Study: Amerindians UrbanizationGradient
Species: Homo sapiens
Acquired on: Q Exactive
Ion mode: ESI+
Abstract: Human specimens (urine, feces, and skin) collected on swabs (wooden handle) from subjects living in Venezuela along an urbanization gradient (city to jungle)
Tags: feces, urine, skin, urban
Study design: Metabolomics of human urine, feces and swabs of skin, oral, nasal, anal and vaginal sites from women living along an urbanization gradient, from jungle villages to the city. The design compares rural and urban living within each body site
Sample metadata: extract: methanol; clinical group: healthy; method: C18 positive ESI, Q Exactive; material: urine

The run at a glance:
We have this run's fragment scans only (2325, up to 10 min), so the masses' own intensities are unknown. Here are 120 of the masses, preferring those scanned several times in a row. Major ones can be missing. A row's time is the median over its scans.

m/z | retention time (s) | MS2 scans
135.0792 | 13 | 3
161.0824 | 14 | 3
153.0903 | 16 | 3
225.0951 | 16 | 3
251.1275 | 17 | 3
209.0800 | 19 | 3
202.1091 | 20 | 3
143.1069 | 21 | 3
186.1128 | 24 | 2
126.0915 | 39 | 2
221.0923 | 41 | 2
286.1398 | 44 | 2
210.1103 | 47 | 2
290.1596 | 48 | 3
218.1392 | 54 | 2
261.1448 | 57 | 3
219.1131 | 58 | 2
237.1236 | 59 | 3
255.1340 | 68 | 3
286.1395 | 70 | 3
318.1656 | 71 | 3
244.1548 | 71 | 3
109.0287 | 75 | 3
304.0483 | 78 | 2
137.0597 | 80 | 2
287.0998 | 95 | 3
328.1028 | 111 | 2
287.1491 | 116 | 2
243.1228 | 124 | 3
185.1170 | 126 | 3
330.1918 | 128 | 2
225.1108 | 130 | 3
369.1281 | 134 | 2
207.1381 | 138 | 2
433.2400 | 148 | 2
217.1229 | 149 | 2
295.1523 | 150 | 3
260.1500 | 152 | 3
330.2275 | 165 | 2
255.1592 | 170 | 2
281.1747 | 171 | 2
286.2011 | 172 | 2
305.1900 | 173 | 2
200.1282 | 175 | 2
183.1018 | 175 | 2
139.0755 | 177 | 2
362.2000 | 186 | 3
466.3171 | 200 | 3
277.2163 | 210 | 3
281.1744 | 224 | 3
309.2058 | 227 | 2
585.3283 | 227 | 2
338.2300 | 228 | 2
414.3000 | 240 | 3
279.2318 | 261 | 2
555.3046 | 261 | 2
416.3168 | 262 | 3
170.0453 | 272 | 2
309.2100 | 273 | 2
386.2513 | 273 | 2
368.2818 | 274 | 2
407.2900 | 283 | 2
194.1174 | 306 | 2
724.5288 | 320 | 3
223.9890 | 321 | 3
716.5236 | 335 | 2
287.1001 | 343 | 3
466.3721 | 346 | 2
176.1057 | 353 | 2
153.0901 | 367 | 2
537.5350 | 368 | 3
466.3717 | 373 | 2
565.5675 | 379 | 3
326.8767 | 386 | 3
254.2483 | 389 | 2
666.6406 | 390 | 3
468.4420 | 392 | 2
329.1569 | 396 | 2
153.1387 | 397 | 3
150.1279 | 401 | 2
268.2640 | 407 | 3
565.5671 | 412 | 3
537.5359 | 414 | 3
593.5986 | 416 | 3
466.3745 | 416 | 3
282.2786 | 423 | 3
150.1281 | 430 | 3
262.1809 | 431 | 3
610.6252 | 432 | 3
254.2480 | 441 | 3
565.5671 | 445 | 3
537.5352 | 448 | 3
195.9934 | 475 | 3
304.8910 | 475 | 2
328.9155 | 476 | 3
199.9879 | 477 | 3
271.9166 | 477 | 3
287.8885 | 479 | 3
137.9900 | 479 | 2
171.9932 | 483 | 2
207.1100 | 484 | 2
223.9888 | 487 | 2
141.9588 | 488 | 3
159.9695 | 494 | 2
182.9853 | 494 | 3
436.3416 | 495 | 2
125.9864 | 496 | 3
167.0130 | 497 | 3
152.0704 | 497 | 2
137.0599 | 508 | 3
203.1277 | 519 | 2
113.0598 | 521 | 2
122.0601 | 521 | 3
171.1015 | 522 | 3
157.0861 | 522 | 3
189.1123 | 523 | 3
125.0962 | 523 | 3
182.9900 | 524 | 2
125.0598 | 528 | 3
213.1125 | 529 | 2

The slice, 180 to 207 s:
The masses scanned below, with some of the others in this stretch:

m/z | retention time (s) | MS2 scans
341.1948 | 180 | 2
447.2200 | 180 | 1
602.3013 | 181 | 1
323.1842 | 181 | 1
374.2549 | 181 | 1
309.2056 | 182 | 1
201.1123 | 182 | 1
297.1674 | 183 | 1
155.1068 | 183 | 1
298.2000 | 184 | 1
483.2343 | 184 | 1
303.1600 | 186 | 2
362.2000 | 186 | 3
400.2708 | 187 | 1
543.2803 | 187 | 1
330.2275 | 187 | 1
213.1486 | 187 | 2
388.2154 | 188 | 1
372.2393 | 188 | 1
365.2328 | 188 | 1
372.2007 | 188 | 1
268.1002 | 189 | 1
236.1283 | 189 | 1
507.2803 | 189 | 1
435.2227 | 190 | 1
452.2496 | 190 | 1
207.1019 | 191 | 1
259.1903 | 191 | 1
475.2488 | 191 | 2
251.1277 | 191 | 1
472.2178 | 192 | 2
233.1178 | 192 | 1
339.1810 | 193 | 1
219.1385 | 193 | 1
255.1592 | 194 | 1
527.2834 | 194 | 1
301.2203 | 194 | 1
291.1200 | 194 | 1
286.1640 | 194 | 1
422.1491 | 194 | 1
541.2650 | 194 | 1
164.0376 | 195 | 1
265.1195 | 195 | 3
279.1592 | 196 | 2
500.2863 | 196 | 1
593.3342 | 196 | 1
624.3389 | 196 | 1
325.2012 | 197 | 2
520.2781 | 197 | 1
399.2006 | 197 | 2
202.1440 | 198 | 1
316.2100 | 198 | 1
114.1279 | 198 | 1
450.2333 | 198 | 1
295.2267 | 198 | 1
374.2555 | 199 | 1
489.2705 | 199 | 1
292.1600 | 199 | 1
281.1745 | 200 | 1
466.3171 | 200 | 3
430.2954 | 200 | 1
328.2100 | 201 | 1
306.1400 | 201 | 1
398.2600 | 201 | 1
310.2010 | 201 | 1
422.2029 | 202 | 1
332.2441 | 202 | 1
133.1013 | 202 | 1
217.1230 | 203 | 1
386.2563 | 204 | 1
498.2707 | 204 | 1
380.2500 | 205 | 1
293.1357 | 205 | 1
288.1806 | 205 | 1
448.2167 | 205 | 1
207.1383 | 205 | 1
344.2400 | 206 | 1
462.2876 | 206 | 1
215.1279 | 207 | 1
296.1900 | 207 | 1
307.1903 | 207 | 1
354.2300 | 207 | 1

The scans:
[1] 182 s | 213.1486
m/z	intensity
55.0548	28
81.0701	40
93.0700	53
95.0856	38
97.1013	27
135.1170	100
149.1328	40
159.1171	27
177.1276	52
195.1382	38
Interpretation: The ion is C12H21O3+. (p = 1.00).
Fragment ions: 55.0548 C4H7+ | 81.0701 C6H9+ | 93.0700 C7H9+ | 95.0856 C7H11+ | 97.1013 C7H13+ | 135.1170 C10H15+ | 149.1328 C11H17+ | 159.1171 C12H15+ | 177.1276 C12H17O+ | 195.1382 C12H19O2+

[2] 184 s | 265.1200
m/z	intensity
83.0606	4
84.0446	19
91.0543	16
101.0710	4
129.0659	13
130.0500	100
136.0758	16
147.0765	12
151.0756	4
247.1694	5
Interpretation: [M+H]+ of Phenylacetylglutamine (C13H16N2O4); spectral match. NC(=O)CCC(NC(=O)Cc1ccccc1)C(=O)O. Belongs to Organic acids and derivatives / Carboxylic acids and derivatives.
Fragment ions: 83.0606 C4H7N2+ | 84.0446 C4H6NO+ | 91.0543 C7H7+ benzyl/tropylium | 101.0710 C4H9N2O+ | 129.0659 C5H9N2O2+ | 130.0500 C5H8NO3+ (piece *C(CCC(N)=O)C(=O)O) | 136.0758 C8H10NO+ (piece *NC(=O)Cc1ccccc1) | 147.0765 C5H11N2O3+ (piece *NC(CCC(N)=O)C(=O)O)

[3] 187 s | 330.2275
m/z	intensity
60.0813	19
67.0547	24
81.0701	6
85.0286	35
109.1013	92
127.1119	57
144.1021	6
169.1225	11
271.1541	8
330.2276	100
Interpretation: C17H32NO5+; most likely C17H31NO5 as [M+H]+. No structure assigned. (p = 0.88).
Fragment ions: 60.0813 C3H10N+ | 67.0547 C5H7+ | 81.0701 C6H9+ | 85.0286 C4H5O2+ | 109.1013 C8H13+ | 127.1119 C8H15O+ | 144.1021 C7H14NO2+ | 169.1225 C10H17O2+ | 271.1541 C14H23O5+ | 330.2276 C17H32NO5+ (precursor)

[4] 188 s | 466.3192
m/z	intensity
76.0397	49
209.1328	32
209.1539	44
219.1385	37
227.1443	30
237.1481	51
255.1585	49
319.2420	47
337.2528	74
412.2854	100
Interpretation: Formula C26H43NO6, ion [M+H]+. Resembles glycocholic acid (CC(CCC(=O)NCC(=O)O)C1CCC2C3C(O)CC4CC(O)CCC4(C)C3CC(O)C12C) but not peak for peak; possibly an isomer. Belongs to Lipids and lipid-like molecules / Steroids and steroid derivatives.
Fragment ions: 76.0397 C2H6NO2+ | 209.1328 C16H17+ | 227.1443 C16H19O+ | 319.2420 C24H31+ | 337.2528 C24H33O+ | 412.2854 C26H38NO3+

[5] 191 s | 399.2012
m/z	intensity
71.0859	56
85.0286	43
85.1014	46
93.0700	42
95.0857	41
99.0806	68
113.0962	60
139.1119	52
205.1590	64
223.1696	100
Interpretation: The ion is C20H31O8+. (p = 0.93).
Fragment ions: 71.0859 C5H11+ | 85.0286 C4H5O2+ | 85.1014 C6H13+ | 93.0700 C7H9+ | 95.0857 C7H11+ | 99.0806 C6H11O+ | 113.0962 C7H13O+ | 139.1119 C9H15O+ | 205.1590 C14H21O+ | 223.1696 C14H23O2+

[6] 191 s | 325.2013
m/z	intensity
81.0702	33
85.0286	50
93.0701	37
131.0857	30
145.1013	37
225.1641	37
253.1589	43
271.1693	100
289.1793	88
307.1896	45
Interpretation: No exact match. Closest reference: FA 18:2;O3 ([M+H-H2O]+ 311.2217), shifted by +13.9793 (+O -H2). Ion formula C18H29O5+. Treat the relationship as a lead only.
Fragment ions: 81.0702 C6H9+ | 93.0701 C7H9+ | 131.0857 C10H11+ | 145.1013 C11H13+ | 253.1589 C18H21O+ | 271.1693 C18H23O2+ | 289.1793 C18H25O3+ | 307.1896 C18H27O4+

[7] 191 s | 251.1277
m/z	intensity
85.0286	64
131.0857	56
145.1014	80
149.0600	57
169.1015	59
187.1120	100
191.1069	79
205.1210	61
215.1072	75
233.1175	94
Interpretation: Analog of parthenolide (C=C1C(=O)OC2C1CCC(C)=CCCC1(C)OC21); mass difference +1.9793, +O -CH2. Ion C14H19O4+, neutral C14H18O4. Treat the relationship as a lead only.
Fragment ions: 131.0857 C10H11+ | 145.1014 C11H13+ | 149.0600 C9H9O2+ | 187.1120 C13H15O+ | 191.1069 C12H15O2+ | 215.1072 C14H15O2+ | 233.1175 C14H17O3+

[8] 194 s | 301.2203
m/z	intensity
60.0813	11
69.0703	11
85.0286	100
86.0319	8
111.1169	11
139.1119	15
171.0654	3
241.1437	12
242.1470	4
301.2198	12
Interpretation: Best ion formula, uncertain: C16H30NO4+. The selected precursor is its M+1 isotope peak. (p = 0.69)

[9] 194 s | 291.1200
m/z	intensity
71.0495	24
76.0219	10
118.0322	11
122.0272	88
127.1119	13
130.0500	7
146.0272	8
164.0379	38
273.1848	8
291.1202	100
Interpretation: The ion is C14H20NaO5+. Another ion of the same compound would help confirm this.

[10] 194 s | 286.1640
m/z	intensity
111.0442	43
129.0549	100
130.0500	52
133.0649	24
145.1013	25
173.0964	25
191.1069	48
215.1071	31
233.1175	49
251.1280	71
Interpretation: Best ion formula, uncertain: C14H24NO5+. A better scan would help confirm this. (p = 0.72).
Fragment ions: 111.0442 C6H7O2+ | 129.0549 C6H9O3+ | 133.0649 C9H9O+ | 145.1013 C11H13+ | 173.0964 C12H13O+ | 191.1069 C12H15O2+ | 215.1071 C14H15O2+ | 233.1175 C14H17O3+ | 251.1280 C14H19O4+

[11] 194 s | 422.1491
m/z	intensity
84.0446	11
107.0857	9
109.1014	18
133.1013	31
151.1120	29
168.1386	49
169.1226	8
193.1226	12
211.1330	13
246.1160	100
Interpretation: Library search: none. No confident formula. Mass differences fit C6H8O6 to 246.1160. Fragments with one fitting formula: 133.1013 C10H13+, 109.1014 C8H13+, 107.0857 C8H11+, 84.0446 C4H6NO+.

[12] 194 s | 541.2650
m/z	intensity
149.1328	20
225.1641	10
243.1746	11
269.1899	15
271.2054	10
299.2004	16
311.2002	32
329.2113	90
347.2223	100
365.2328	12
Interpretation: [M+H]+ of C27H40O11; a weak lead is CC12CCC(OC3OC(C(=O)O)C(O)C(O)C3O)CC1CCC1C2C(=O)CC2(C)C1CCC2(O)C(=O)CO or something close to it. (p = 0.52). Class: Steroids and steroid derivatives.
Chance of each structure for C27H40O11 [M+H]+: CC12CCC(OC3OC(C(=O)O)C(O)C(O)C3O)CC1CCC1C2C(=O)CC2(C)C1CCC2(O)C(=O)CO 0.33 | CC12CCC(O)CC1CCC1C2C(=O)CC2(C)C1CCC2(O)C(=O)COC1OC(C(=O)O)C(O)C(O)C1O 0.23 | none of these 0.44
Fragment ions: 149.1328 C11H17+ | 225.1641 C17H21+ | 243.1746 C17H23O+ | 269.1899 C19H25O+ | 271.2054 C19H27O+ | 299.2004 C20H27O2+ | 311.2002 C21H27O2+ | 329.2113 C21H29O3+ | 347.2223 C21H31O4+ | 365.2328 C21H33O5+

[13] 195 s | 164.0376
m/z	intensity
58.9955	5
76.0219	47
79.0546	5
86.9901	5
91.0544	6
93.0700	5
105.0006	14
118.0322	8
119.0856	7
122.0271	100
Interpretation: Likely N-acetyl-l-cysteine, CC(=O)NC(CS)C(=O)O (C5H9NO3S, [M+H]+). (p = 0.74). Class: Carboxylic acids and derivatives.
Chance of each structure for C5H9NO3S [M+H]+: N-acetyl-l-cysteine, CC(=O)NC(CS)C(=O)O 0.74 | none of these 0.26
Fragment ions: 58.9955 C2H3S+ | 76.0219 C2H6NS+ | 86.9901 C3H3OS+ | 105.0006 C3H5O2S+ | 118.0322 C4H8NOS+ | 122.0271 C3H8NO2S+

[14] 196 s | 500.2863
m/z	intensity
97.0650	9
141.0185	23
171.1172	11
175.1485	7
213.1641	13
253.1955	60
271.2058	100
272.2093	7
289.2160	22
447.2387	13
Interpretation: [M+NH4]+ of C25H38O9; a weak lead is 11-beta-hydroxyandrosterone-3-glucuronide, CC12CC(O)C3C(CCC4CC(OC5OC(C(=O)O)C(O)C(O)C5O)CCC43C)C1CCC2=O or something close to it. (p = 0.51). Class: Steroids and steroid derivatives.
Chance of each structure for C25H38O9 [M+NH4]+: 11-beta-hydroxyandrosterone-3-glucuronide, CC12CC(O)C3C(CCC4CC(OC5OC(C(=O)O)C(O)C(O)C5O)CCC43C)C1CCC2=O 0.41 | CC12CCC3C(CCC4CC(OC5OC(C(=O)O)C(O)C(O)C5O)CC(O)C43C)C1CCC2=O 0.07 | none of these 0.52
Fragment ions: 97.0650 C6H9O+ | 141.0185 C6H5O4+ | 171.1172 C13H15+ | 175.1485 C13H19+ | 213.1641 C16H21+ | 253.1955 C19H25+ | 271.2058 C19H27O+ | 289.2160 C19H29O2+ | 447.2387 C25H35O7+

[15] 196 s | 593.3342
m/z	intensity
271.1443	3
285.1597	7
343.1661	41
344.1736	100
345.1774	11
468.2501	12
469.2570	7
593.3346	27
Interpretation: C33H45N4O6+; most likely C33H44N4O6 as [M+H]+. No structure assigned. (p = 0.74). Class: Tetrapyrroles and derivatives.
Chance of each structure for C33H44N4O6 [M+H]+: CCC1=C(C)C(Cc2[nH]c(C=C3N=C(CC4NC(=O)C(C)C4CC)C(C)=C3CCC(=O)O)c(CCC(=O)O)c2C)NC1=O (in silico) 0.16 | none of these 0.84
Fragment ions: 285.1597 C17H21N2O2+ | 343.1661 C19H23N2O4+ | 344.1736 C19H24N2O4+• | 468.2501 C26H34N3O5+ | 469.2570 C28H37O6+ | 593.3346 C33H45N4O6+ (precursor)

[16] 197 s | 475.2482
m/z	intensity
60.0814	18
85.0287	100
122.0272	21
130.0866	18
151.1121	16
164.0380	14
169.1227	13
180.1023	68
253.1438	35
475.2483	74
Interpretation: C22H39N2O7S+; most likely C22H38N2O7S as [M+H]+. No structure assigned. (p = 0.77).
Chance of each structure for C22H38N2O7S [M+H]+: CCCCCC=CC(CC(=O)OC(CC(=O)[O-])C[N+](C)(C)C)SCC(NC(C)=O)C(=O)O (in silico) 0.15 | none of these 0.85
Fragment ions: 60.0814 C3H10N+ | 85.0287 C4H5O2+ | 122.0272 C3H8NO2S+ | 130.0866 C6H12NO2+ | 151.1121 C10H15O+ | 164.0380 C5H10NO3S+ | 169.1227 C10H17O2+ | 180.1023 C10H14NO2+ | 253.1438 C14H21O4+ | 475.2483 C22H39N2O7S+ (precursor)

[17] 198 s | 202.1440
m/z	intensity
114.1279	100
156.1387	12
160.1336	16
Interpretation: Likely N-Acetylaminooctanoic acid, CCCCCCC(NC(C)=O)C(=O)O (C10H19NO3, [M+H]+). (p = 0.73). Class: Carboxylic acids and derivatives.
Chance of each structure for C10H19NO3 [M+H]+: N-Acetylaminooctanoic acid, CCCCCCC(NC(C)=O)C(=O)O 0.73 | none of these 0.27
Fragment ions: 114.1279 C7H16N+ | 156.1387 C9H18NO+ | 160.1336 C8H18NO2+

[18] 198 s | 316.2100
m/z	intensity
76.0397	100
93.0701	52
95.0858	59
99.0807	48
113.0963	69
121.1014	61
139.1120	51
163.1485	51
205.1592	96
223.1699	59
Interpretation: A weak lead: FA 14:1;O2 amide of glycine, C16H29NO5, [M+H]+. (p = 0.70).
Fragment ions: 76.0397 C2H6NO2+ | 93.0701 C7H9+ | 95.0858 C7H11+ | 99.0807 C6H11O+ | 113.0963 C7H13O+ | 121.1014 C9H13+ | 139.1120 C9H15O+ | 163.1485 C12H19+ | 205.1592 C14H21O+ | 223.1699 C14H23O2+

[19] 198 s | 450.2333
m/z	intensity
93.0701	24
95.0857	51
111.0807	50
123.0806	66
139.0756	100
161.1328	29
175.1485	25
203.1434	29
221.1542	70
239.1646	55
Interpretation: C20H36NO10+; most likely C20H32O10 as [M+NH4]+. No structure assigned. (p = 0.81).
Fragment ions: 93.0701 C7H9+ | 95.0857 C7H11+ | 111.0807 C7H11O+ | 123.0806 C8H11O+ | 139.0756 C8H11O2+ | 161.1328 C12H17+ | 175.1485 C13H19+ | 203.1434 C14H19O+ | 221.1542 C14H21O2+ | 239.1646 C14H23O3+

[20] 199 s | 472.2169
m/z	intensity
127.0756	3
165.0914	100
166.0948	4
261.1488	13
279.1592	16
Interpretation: Likely alpha-CEHC glucuronide, Cc1c(C)c2c(c(C)c1OC1OC(C(=O)O)C(O)C(O)C1O)CCC(C)(CCC(=O)O)O2 or a close isomer (C22H30O10, [M+NH4]+). (p = 0.86). Class: Organooxygen compounds.
Chance of each structure for C22H30O10 [M+NH4]+: alpha-CEHC glucuronide, Cc1c(C)c2c(c(C)c1OC1OC(C(=O)O)C(O)C(O)C1O)CCC(C)(CCC(=O)O)O2 0.36 | none of these 0.64
Fragment ions: 165.0914 C10H13O2+ | 261.1488 C16H21O3+ | 279.1592 C16H23O4+

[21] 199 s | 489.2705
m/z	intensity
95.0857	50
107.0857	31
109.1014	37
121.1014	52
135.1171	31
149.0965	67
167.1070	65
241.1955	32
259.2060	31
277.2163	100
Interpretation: C24H41O10+; most likely C24H40O10 as [M+H]+. No structure assigned. (p = 0.80). Class: Fatty Acyls.
Fragment ions: 95.0857 C7H11+ | 107.0857 C8H11+ | 109.1014 C8H13+ | 121.1014 C9H13+ | 135.1171 C10H15+ | 149.0965 C10H13O+ | 167.1070 C10H15O2+ | 241.1955 C18H25+ | 259.2060 C18H27O+ | 277.2163 C18H29O2+

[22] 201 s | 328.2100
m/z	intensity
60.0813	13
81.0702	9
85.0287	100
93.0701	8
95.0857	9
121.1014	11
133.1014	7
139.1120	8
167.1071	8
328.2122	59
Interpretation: Best ion formula, uncertain: C17H30NO5+. A better scan would help confirm this. (p = 0.75).
Fragment ions: 60.0813 C3H10N+ | 81.0702 C6H9+ | 85.0287 C4H5O2+ | 93.0701 C7H9+ | 95.0857 C7H11+ | 121.1014 C9H13+ | 133.1014 C10H13+ | 139.1120 C9H15O+ | 167.1071 C10H15O2+ | 328.2122 C17H30NO5+ (precursor)

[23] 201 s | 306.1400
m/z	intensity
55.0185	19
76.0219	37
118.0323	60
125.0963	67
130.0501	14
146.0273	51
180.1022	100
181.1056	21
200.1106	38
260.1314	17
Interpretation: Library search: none. No confident formula. Fragments with one fitting formula: 55.0185 C3H3O+.

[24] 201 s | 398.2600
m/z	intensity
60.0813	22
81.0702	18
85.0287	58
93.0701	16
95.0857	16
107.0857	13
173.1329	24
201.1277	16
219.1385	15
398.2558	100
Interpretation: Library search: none. No confident formula. Fragments with one fitting formula: 173.1329 C13H17+, 107.0857 C8H11+, 95.0857 C7H11+, 93.0701 C7H9+, 85.0287 C4H5O2+, 81.0702 C6H9+, 60.0813 C3H10N+. Commonly read as 85.0287 (the acylcarnitine marker), though other structures fit.

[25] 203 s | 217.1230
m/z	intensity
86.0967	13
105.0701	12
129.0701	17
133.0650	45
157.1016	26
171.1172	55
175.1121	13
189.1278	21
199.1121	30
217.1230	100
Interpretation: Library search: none. No confident formula. Mass differences fit H2O to 199.1121, CO to 189.1278, CH2O2 to 171.1172, C2H4O2 to 157.1016. Fragments with one fitting formula: 171.1172 C13H15+, 157.1016 C12H13+, 129.0701 C10H9+, 105.0701 C8H9+, 86.0967 C5H12N+. Commonly read as 86.0967 (leucine or isoleucine immonium), though other structures fit.

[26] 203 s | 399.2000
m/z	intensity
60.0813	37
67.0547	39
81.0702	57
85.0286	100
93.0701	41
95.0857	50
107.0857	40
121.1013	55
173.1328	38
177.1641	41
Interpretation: Best ion formula, uncertain: C20H31O8+. A better scan would help confirm this. (p = 0.73).
Fragment ions: 67.0547 C5H7+ | 81.0702 C6H9+ | 85.0286 C4H5O2+ | 93.0701 C7H9+ | 95.0857 C7H11+ | 107.0857 C8H11+ | 121.1013 C9H13+ | 173.1328 C13H17+ | 177.1641 C13H21+

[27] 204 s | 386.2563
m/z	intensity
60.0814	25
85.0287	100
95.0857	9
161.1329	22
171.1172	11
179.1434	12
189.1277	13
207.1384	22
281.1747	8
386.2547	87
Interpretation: C20H36NO6+; most likely C20H35NO6 as [M+H]+. No structure assigned. (p = 0.98). Class: Fatty Acyls.
Fragment ions: 60.0814 C3H10N+ | 85.0287 C4H5O2+ | 95.0857 C7H11+ | 161.1329 C12H17+ | 171.1172 C13H15+ | 179.1434 C12H19O+ | 189.1277 C13H17O+ | 207.1384 C13H19O2+ | 281.1747 C16H25O4+ | 386.2547 C20H36NO6+ (precursor)

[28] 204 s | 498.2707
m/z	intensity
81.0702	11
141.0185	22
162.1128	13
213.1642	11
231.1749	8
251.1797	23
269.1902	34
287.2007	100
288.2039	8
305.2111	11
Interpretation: C25H40NO9+; most likely C25H36O9 as [M+NH4]+. No structure assigned. (p = 0.93). Class: Steroids and steroid derivatives.
Chance of each structure for C25H36O9 [M+NH4]+: 11-Oxo-androsterone glucuronide, CC12CC(=O)C3C(CCC4CC(OC5OC(C(=O)O)C(O)C(O)C5O)CCC43C)C1CCC2=O 0.10 | none of these 0.90
Fragment ions: 81.0702 C6H9+ | 141.0185 C6H5O4+ | 162.1128 C7H16NO3+ | 213.1642 C16H21+ | 231.1749 C16H23O+ | 251.1797 C19H23+ | 269.1902 C19H25O+ | 287.2007 C19H27O2+ | 305.2111 C19H29O3+

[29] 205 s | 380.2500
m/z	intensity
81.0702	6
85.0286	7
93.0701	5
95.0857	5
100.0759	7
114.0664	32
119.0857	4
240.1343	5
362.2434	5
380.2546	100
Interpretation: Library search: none. No confident formula. Fragments with one fitting formula: 119.0857 C9H11+, 95.0857 C7H11+, 93.0701 C7H9+, 85.0286 C4H5O2+, 81.0702 C6H9+.

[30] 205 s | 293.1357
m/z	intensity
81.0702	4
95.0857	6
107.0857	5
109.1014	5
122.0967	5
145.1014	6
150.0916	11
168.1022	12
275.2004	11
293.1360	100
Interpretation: C14H22NaO5+; most likely C14H22O5 as [M+Na]+. No structure assigned. (p = 0.70).
Fragment ions: 81.0702 C6H9+ | 95.0857 C7H11+ | 107.0857 C8H11+ | 109.1014 C8H13+ | 145.1014 C11H13+ | 293.1360 C14H22NaO5+ (precursor)

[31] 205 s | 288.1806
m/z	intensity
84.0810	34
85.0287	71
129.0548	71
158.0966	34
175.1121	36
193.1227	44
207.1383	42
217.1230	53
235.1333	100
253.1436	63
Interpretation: Comes out with scan 30, and together they fit one molecule, C14H22O5, as [M+Na]+ there and [M+NH4]+ here. That would make the ion C14H26NO5+.
Fragment ions: 85.0287 C4H5O2+ | 129.0548 C6H9O3+ | 158.0966 C11H12N+ | 175.1121 C12H15O+ | 193.1227 C12H17O2+ | 207.1383 C13H19O2+ | 217.1230 C14H17O2+ | 235.1333 C14H19O3+ | 253.1436 C14H21O4+

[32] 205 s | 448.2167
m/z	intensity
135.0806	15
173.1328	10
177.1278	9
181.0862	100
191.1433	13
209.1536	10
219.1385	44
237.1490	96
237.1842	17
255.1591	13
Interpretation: Best ion formula, uncertain: C20H34NO10+. (p = 0.57).
Fragment ions: 135.0806 C9H11O+ | 173.1328 C13H17+ | 177.1278 C12H17O+ | 181.0862 C10H13O3+ | 191.1433 C13H19O+ | 209.1536 C13H21O2+ | 219.1385 C14H19O2+ | 237.1490 C14H21O3+ | 237.1842 C15H25O2+ | 255.1591 C14H23O4+

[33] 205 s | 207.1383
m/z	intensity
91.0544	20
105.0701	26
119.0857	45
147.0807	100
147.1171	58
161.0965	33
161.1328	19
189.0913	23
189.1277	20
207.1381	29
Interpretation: The ion is C13H19O2+. (p = 1.00).
Fragment ions: 91.0544 C7H7+ | 105.0701 C8H9+ | 119.0857 C9H11+ | 147.0807 C10H11O+ | 147.1171 C11H15+ | 161.0965 C11H13O+ | 161.1328 C12H17+ | 189.1277 C13H17O+ | 207.1381 C13H19O2+ (precursor)

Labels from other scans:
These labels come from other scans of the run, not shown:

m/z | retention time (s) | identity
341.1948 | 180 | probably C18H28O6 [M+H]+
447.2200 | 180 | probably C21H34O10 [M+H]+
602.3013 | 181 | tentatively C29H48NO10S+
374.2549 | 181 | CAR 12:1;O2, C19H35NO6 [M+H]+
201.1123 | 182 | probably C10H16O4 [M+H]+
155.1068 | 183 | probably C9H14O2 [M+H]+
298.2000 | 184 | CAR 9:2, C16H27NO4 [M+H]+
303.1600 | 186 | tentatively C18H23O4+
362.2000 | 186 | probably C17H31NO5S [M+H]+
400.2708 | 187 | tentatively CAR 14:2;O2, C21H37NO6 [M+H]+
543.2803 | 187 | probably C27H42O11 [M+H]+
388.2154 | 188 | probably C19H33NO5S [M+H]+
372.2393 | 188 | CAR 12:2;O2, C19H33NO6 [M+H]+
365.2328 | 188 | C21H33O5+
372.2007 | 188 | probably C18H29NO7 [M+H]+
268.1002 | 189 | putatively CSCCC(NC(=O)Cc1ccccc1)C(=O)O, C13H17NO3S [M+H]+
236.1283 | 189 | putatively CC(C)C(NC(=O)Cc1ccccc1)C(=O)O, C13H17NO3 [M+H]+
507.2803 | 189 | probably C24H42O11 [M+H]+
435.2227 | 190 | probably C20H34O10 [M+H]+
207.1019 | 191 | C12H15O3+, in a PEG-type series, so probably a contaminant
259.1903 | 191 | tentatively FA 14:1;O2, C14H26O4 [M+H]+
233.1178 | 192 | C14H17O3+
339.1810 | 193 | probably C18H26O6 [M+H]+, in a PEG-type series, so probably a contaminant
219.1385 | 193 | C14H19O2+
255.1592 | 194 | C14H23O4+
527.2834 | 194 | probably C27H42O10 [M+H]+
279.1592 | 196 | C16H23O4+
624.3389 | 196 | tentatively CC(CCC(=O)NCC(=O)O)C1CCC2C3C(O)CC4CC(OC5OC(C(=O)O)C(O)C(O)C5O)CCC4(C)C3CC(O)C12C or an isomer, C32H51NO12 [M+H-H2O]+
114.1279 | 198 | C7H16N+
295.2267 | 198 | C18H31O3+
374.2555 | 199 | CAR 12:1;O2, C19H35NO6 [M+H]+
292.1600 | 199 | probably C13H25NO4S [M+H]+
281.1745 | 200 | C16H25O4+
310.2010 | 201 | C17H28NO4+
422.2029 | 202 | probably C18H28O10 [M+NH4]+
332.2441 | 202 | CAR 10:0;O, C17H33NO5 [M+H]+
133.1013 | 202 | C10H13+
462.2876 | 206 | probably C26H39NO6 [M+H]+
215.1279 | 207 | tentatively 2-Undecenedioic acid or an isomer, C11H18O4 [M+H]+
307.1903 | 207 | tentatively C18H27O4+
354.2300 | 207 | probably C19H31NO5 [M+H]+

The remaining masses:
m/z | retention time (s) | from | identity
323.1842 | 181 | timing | probably [M+H-H2O]+ of the molecule that gives 341.1948 (C18H28O6)
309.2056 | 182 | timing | probably [2M+H]+ of the molecule that gives 155.1068 (C9H14O2)
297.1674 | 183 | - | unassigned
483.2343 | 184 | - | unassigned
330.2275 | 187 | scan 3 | probably C17H31NO5 [M+H]+
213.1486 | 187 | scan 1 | C12H21O3+
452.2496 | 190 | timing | probably [M+NH4]+ of the molecule that gives 435.2227 (C20H34O10)
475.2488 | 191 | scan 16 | probably C22H38N2O7S [M+H]+
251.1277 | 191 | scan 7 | C14H19O4+, in a PEG-type series, so probably a contaminant
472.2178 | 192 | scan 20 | likely alpha-CEHC glucuronide or an isomer, C22H30O10 [M+NH4]+
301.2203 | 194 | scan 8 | perhaps an isotope peak of C16H30NO4+
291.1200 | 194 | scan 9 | probably C14H20NaO5+
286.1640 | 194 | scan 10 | tentatively C14H24NO5+
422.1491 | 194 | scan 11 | unassigned
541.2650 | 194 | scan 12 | tentatively CC12CCC(OC3OC(C(=O)O)C(O)C(O)C3O)CC1CCC1C2C(=O)CC2(C)C1CCC2(O)C(=O)CO or an isomer, C27H40O11 [M+H]+
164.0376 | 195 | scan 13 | likely N-acetyl-l-cysteine, C5H9NO3S [M+H]+
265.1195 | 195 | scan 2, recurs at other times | putatively Phenylacetylglutamine, C13H16N2O4 [M+H]+ (perhaps background, or a peak's tail)
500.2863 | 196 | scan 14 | tentatively 11-beta-hydroxyandrosterone-3-glucuronide or an isomer, C25H38O9 [M+NH4]+
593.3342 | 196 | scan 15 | probably C33H44N4O6 [M+H]+
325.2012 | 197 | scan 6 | C18H29O5+
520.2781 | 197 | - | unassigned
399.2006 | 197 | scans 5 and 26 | C20H31O8+
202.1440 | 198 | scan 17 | likely N-Acetylaminooctanoic acid, C10H19NO3 [M+H]+
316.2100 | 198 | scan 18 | tentatively FA 14:1;O2 amide of glycine, C16H29NO5 [M+H]+
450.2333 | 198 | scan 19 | probably C20H32O10 [M+NH4]+
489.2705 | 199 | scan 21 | probably C24H40O10 [M+H]+
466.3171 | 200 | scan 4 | tentatively glycocholic acid or an isomer, C26H43NO6 [M+H]+
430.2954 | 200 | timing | probably [M+H-2H2O]+ of the molecule that gives 466.3171 (tentatively glycocholic acid or an isomer)
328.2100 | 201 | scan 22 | tentatively C17H30NO5+
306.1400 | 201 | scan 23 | unassigned
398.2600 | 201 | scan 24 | unassigned
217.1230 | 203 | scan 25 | unassigned
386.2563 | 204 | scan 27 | probably C20H35NO6 [M+H]+
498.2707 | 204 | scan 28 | probably C25H36O9 [M+NH4]+
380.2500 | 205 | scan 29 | unassigned
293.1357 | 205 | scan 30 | probably C14H22O5 [M+Na]+
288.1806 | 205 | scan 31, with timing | probably [M+NH4]+ of the molecule that gives 293.1357 (C14H22O5)
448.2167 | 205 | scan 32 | tentatively C20H34NO10+
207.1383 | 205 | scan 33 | C13H19O2+
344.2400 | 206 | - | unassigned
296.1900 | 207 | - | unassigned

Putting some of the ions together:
- At 180 s, 2 masses probably come from one molecule, C18H28O6: 341.1948 [M+H]+ and 323.1842 [M+H-H2O]+.
- At 183 s, 2 masses probably come from one molecule, C9H14O2: 155.1068 [M+H]+ and 309.2056 [2M+H]+.
- At 190 s, 2 masses probably come from one molecule, C20H34O10: 435.2227 [M+H]+ and 452.2496 [M+NH4]+.
- At 200 s, 2 masses probably come from one molecule, tentatively glycocholic acid or an isomer (C26H43NO6): 466.3171 [M+H]+ and 430.2954 [M+H-2H2O]+.
- At 205 s, 2 masses probably come from one molecule, C14H22O5: 293.1357 [M+Na]+ and 288.1806 [M+NH4]+.